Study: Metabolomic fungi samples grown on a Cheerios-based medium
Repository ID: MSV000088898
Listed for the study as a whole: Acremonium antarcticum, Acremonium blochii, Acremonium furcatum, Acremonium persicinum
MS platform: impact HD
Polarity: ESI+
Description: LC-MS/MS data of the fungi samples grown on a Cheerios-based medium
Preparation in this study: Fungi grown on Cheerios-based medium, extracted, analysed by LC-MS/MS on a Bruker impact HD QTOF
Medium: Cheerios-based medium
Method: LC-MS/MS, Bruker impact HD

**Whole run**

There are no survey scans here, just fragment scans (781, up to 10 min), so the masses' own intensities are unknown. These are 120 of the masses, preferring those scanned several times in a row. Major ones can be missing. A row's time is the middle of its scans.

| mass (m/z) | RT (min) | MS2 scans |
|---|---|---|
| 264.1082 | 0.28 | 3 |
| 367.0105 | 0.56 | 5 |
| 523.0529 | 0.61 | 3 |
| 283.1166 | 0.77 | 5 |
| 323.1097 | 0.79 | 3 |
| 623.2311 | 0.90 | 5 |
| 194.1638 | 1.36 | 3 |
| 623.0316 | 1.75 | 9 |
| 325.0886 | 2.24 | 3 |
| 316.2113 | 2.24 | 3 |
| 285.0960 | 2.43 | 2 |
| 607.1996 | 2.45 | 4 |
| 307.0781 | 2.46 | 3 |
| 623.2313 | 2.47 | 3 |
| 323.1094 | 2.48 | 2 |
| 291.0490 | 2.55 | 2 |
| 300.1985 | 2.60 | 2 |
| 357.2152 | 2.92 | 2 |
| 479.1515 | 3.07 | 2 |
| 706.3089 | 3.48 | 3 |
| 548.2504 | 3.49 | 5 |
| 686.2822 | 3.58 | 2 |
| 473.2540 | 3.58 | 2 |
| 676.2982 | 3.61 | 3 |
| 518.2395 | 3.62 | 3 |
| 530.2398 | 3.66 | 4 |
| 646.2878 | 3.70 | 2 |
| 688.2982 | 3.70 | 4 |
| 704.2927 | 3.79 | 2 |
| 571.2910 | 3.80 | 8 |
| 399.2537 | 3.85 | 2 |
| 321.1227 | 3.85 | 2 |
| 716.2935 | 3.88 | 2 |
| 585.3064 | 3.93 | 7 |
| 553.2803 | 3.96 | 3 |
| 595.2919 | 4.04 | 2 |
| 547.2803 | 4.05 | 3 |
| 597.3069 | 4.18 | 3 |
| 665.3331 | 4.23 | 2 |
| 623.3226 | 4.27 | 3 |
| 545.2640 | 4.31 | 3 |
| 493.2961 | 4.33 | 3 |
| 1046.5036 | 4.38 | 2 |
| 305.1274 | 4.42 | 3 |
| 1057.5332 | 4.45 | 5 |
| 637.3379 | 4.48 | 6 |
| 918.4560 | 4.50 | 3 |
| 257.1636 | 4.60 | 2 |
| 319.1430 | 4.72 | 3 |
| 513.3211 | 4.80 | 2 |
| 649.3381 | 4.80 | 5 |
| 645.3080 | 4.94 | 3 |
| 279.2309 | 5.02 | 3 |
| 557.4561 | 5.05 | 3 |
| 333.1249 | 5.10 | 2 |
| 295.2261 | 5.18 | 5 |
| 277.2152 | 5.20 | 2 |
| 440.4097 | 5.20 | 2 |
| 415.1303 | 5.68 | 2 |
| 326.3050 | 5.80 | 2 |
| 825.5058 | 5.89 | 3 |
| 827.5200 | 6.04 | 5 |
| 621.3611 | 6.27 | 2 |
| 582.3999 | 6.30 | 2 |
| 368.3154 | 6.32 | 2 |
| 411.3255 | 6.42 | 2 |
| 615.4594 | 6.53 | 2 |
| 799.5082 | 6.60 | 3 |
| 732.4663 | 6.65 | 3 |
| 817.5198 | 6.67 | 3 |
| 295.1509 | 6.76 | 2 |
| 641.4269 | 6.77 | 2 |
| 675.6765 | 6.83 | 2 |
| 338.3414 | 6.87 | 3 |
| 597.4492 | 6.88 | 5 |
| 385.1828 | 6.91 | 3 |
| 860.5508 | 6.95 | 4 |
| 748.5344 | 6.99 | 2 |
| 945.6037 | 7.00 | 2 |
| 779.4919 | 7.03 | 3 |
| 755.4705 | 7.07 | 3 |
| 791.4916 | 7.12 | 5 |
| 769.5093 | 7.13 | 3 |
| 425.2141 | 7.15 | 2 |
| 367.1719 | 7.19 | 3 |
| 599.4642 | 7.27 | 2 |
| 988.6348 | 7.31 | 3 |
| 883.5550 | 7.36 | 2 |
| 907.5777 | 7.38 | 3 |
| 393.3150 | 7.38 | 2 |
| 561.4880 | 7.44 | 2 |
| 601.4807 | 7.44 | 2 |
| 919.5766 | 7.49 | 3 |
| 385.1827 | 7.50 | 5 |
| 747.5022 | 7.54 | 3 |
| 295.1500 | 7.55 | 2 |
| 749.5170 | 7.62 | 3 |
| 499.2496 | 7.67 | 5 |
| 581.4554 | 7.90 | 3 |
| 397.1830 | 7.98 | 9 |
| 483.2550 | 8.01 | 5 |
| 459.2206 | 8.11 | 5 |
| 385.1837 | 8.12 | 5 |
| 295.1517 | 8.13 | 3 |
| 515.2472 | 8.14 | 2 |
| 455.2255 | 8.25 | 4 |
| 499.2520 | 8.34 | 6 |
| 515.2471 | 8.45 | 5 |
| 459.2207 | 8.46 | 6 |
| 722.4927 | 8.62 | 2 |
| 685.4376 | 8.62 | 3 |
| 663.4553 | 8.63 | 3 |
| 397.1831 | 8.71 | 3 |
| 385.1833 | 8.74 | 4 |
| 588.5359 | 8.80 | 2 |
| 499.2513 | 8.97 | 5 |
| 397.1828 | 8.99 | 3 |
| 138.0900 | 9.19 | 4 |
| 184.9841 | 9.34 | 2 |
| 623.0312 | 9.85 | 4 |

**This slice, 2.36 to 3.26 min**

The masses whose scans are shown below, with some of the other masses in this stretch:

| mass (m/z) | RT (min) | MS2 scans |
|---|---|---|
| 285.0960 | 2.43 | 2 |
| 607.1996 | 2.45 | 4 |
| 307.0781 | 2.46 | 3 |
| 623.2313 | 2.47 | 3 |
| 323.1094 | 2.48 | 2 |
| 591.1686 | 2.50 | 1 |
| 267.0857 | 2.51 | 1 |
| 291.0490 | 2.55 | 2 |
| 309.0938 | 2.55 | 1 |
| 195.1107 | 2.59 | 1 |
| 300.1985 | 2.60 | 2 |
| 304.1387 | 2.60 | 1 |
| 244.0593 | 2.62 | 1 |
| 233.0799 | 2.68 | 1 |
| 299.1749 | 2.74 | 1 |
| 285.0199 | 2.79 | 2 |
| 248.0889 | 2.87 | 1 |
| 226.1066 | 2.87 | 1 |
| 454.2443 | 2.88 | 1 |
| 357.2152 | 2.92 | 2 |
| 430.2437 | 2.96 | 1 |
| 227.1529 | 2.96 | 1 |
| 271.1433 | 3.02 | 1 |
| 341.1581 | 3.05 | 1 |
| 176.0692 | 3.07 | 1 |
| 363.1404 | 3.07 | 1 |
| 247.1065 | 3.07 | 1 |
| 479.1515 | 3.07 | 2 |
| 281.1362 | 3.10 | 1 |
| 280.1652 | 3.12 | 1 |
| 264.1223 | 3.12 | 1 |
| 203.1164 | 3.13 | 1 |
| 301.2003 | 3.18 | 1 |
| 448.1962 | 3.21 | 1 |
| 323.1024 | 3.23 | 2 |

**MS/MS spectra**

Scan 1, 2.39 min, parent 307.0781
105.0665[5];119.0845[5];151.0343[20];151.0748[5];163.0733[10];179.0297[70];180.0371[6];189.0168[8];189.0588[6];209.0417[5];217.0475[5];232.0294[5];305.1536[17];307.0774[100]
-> Fragments: 179.0297 C7H8NaO4+, 163.0733 C10H11O2+, 151.0343 C6H8NaO3+. Ion formula probably C13H16NaO7+. Confidence 0.74.

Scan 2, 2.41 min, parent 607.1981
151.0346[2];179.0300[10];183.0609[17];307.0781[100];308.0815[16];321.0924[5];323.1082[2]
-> Not annotated.

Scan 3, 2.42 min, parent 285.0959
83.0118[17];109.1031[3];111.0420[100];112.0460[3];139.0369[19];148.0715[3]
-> Mass differences fit C6H10O4 to 139.0369. Ion formula probably C13H17O7+. This ion alone may not settle the call. Much of the strong signal is not assigned to this ion.

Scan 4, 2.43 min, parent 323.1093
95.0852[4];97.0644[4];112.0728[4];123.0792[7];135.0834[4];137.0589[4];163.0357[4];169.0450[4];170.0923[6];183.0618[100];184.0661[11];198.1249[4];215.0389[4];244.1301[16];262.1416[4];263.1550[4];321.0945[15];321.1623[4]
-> No confident match or formula.

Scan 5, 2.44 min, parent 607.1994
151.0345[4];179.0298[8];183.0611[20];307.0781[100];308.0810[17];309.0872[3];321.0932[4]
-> Ranked ion formulas (unconfirmed): C27H36NaO14+, score 0.12.

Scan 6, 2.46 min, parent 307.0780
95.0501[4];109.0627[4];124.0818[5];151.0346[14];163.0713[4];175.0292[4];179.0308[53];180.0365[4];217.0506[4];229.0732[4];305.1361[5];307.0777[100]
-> Fragments: 179.0308 C7H8NaO4+, 163.0713 C8H12NaO2+, 151.0346 C6H8NaO3+. Ion formula probably C13H16NaO7+. Confidence 0.71.

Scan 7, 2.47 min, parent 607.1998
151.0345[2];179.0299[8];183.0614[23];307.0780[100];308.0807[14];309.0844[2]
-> Ranked ion formulas (unconfirmed): C27H36NaO14+, score 0.09.

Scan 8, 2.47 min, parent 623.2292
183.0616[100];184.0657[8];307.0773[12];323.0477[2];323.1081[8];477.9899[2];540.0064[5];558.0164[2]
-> Ion formula probably C28H40NaO14+. Confidence 0.51.

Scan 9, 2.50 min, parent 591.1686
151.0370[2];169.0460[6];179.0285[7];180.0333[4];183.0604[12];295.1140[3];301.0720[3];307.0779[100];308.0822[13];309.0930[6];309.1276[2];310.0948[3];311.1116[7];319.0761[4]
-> Ion formula C26H32NaO14+; adduct and structure open. Confidence 0.98.

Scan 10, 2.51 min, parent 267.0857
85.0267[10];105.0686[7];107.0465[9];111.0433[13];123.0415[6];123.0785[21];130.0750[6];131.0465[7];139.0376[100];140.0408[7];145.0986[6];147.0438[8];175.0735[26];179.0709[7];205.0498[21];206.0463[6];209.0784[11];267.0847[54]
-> Ion formula probably C13H15O6+. Confidence 0.84.

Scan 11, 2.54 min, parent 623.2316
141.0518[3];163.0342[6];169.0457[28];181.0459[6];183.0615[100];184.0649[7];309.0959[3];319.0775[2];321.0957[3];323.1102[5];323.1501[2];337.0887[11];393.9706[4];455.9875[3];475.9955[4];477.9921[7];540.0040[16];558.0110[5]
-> Ion formula probably C28H40NaO14+. Confidence 0.51.

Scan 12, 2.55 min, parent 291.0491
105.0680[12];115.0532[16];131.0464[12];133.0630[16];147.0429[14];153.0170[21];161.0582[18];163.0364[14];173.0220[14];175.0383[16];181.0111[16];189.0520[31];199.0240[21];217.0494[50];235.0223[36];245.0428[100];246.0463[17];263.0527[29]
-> Mass differences fit CO to 263.0527, CH2O2 to 245.0428. Likely formula C14H10O7 ([M+H]+, ion C14H11O7+). Confidence 0.86.

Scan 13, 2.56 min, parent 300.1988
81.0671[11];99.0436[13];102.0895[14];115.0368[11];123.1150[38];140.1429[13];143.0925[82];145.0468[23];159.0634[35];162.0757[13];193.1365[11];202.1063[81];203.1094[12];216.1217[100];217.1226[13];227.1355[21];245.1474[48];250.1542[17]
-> By mass alone: 140.1429 C9H18N+, 123.1150 C9H15+, 99.0436 C5H7O2+.

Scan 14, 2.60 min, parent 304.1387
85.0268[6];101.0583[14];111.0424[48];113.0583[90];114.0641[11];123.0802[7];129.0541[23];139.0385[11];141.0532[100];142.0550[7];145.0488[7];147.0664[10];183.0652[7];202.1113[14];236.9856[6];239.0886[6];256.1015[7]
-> Mass differences fit C8H13NO5 to 101.0583. Ion formula probably C13H22NO7+. Confidence 0.62.

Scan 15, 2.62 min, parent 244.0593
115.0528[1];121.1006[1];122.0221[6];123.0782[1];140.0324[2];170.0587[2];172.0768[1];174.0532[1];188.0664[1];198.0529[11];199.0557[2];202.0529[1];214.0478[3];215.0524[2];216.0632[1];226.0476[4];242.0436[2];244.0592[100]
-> Fragments: 226.0476 C13H8NO3+, 214.0478 C12H8NO3+, 198.0529 C12H8NO2+, 122.0221 C6H4NO2+. Ion formula C13H10NO4+; adduct and structure open. Confidence 0.98.
Candidates for C13H9NO4 [M+H]+, with the chance of each: 1,3,5-trihydroxy-10H-acridin-9-one, O=c1c2cccc(O)c2[nH]c2cc(O)cc(O)c12 (0.07); 1,3,7-trihydroxy-10H-acridin-9-one, O=c1c2cc(O)ccc2[nH]c2cc(O)cc(O)c12 (0.06); not listed (0.87)

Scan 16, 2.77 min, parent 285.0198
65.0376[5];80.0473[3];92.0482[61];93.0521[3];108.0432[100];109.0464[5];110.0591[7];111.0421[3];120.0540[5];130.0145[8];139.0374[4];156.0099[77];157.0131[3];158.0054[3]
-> Putatively Sulfachloropyridazine (C10H9ClN4O2S, [M+H]+): Nc1ccc(S(=O)(=O)Nc2ccc(Cl)nn2)cc1

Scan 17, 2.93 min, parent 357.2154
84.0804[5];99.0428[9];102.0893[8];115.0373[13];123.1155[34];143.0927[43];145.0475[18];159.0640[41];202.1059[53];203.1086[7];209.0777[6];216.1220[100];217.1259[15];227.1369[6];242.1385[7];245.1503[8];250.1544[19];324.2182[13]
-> Likely magnesium adduct ion: MgC17H34N2O2Cl+. Confidence 0.51.

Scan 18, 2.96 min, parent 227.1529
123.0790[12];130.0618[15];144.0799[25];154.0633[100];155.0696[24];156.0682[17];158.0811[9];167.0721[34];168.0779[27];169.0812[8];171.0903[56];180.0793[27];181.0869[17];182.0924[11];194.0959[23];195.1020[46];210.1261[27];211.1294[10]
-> Mass differences fit NH3 to 210.1261, C4H8 to 171.0903, C3H9N to 168.0779. Ion formula probably C15H19N2+. The call may need more than this one scan. Confidence 0.80.
Candidates for C15H18N2 [M+H]+, with the chance of each: CC(C)=CC1NCCc2c[nH]c3cccc1c23 (0.28); not listed (0.72)

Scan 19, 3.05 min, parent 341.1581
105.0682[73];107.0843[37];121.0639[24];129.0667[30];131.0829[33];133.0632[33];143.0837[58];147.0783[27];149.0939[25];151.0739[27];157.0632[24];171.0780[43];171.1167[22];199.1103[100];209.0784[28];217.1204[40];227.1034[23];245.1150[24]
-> Fragments: 199.1103 C14H15O+, 143.0837 C11H11+, 105.0682 C8H9+. Likely formula C17H24O7 ([M+H]+, ion C17H25O7+). Confidence 0.91.

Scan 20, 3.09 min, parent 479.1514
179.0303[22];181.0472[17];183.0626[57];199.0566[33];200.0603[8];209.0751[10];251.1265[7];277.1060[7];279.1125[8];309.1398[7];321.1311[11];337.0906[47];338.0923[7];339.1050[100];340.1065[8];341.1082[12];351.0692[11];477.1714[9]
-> Not annotated.

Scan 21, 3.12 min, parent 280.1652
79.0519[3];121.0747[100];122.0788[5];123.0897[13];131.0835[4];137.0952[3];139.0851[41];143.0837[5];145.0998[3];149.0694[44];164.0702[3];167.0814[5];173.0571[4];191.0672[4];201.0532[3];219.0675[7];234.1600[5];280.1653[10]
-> Likely formula C14H21N3O3 ([M+H]+, ion C14H22N3O3+). Confidence 0.95.
Candidates for C14H21N3O3 [M+H]+, with the chance of each: Cc1nc(C)c(C(=O)NC(CC(C)C)C(=O)O)nc1C (0.06); CCC(C)C(NC(=O)c1nc(C)c(C)nc1C)C(=O)O (0.04); not listed (0.90)

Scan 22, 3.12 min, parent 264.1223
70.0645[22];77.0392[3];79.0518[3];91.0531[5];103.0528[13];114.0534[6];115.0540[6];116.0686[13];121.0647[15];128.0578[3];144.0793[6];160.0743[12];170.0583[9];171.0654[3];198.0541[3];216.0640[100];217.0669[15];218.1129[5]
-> Assigned product ions: 216.0640 C12H10NO3+, 116.0686 C5H10NO2+, 70.0645 C4H8N+. Likely formula C14H17NO4 ([M+H]+, ion C14H18NO4+). Confidence 0.79.

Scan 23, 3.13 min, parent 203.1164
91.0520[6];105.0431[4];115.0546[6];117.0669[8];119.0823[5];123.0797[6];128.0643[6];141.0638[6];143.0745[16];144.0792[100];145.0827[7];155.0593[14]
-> Ion formula probably C12H15N2O+. May be an in-source fragment. Confidence 0.60.

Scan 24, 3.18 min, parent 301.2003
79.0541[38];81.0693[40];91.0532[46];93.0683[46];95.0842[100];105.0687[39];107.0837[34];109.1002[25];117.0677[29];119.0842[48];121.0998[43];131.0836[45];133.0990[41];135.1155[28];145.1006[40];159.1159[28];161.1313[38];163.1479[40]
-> Likely formula C16H28O5 ([M+H]+, ion C16H29O5+). Confidence 0.83.

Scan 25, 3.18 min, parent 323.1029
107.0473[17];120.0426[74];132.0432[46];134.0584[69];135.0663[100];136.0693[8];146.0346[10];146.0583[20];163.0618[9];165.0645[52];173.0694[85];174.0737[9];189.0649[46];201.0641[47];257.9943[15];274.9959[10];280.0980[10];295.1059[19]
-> Mass differences fit CO to 295.1059. Likely formula C18H14N2O4 ([M+H]+, ion C18H15N2O4+). Confidence 0.73.
Candidates for C18H14N2O4 [M+H]+, with the chance of each: 3,6-bis[(4-hydroxyphenyl)methylidene]piperazine-2,5-dione, O=c1[nH]c(=Cc2ccc(O)cc2)c(=O)[nH]c1=Cc1ccc(O)cc1 (0.26); 3,6-bis[(3-hydroxyphenyl)methylidene]piperazine-2,5-dione, O=c1[nH]c(=Cc2cccc(O)c2)c(=O)[nH]c1=Cc1cccc(O)c1 (0.04); not listed (0.70)

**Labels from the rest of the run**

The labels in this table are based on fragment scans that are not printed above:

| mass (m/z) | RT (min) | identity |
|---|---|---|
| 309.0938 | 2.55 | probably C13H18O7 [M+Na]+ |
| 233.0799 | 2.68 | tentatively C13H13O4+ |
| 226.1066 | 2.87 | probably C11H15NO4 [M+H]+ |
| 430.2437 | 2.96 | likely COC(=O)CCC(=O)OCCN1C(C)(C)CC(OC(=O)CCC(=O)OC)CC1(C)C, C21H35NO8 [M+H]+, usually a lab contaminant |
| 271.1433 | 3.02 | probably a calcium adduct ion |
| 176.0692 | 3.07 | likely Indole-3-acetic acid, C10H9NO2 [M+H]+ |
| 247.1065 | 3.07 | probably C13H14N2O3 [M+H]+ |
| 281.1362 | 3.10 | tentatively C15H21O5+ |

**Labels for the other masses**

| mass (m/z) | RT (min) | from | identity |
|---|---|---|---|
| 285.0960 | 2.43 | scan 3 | tentatively C13H17O7+ (the spectrum may be mixed) |
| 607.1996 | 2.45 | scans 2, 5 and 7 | unknown |
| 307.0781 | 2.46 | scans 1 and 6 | tentatively C13H16NaO7+ |
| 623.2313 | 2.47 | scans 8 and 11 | tentatively C28H40NaO14+ |
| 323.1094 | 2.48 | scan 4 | unknown |
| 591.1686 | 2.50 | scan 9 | C26H32NaO14+ |
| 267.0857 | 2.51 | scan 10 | tentatively C13H15O6+ |
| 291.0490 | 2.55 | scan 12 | probably C14H10O7 [M+H]+ |
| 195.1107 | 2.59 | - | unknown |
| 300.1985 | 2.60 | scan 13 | unknown |
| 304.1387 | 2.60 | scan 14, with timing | probably [M+NH4]+ of the molecule that gives 309.0938 (C13H18O7) |
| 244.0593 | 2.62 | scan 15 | C13H10NO4+ |
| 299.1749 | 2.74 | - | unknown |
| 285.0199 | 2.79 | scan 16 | putatively Sulfachloropyridazine, C10H9ClN4O2S [M+H]+, often an added standard |
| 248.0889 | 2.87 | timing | probably [M+Na]+ of the molecule that gives 226.1066 (C11H15NO4) |
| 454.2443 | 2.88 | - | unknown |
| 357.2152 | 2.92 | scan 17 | probably a magnesium adduct ion |
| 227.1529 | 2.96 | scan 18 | tentatively C15H19N2+ |
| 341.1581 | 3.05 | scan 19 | probably C17H24O7 [M+H]+ |
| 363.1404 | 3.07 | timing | probably [M+Na]+ of the molecule that gives 341.1581 (C17H24O7) |
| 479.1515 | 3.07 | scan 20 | unknown |
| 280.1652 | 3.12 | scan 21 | probably C14H21N3O3 [M+H]+ |
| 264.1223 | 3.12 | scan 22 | probably C14H17NO4 [M+H]+ |
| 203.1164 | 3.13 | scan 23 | tentatively C12H15N2O+ |
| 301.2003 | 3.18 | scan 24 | probably C16H28O5 [M+H]+ |
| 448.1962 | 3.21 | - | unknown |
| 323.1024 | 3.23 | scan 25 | probably C18H14N2O4 [M+H]+ |

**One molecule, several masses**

- At 2.55 min, 2 masses probably come from one molecule, C13H18O7: 309.0938 [M+Na]+ and 304.1387 [M+NH4]+.
- At 2.87 min, 2 masses probably come from one molecule, C11H15NO4: 226.1066 [M+H]+ and 248.0889 [M+Na]+.
- At 3.05 min, 2 masses probably come from one molecule, C17H24O7: 341.1581 [M+H]+ and 363.1404 [M+Na]+.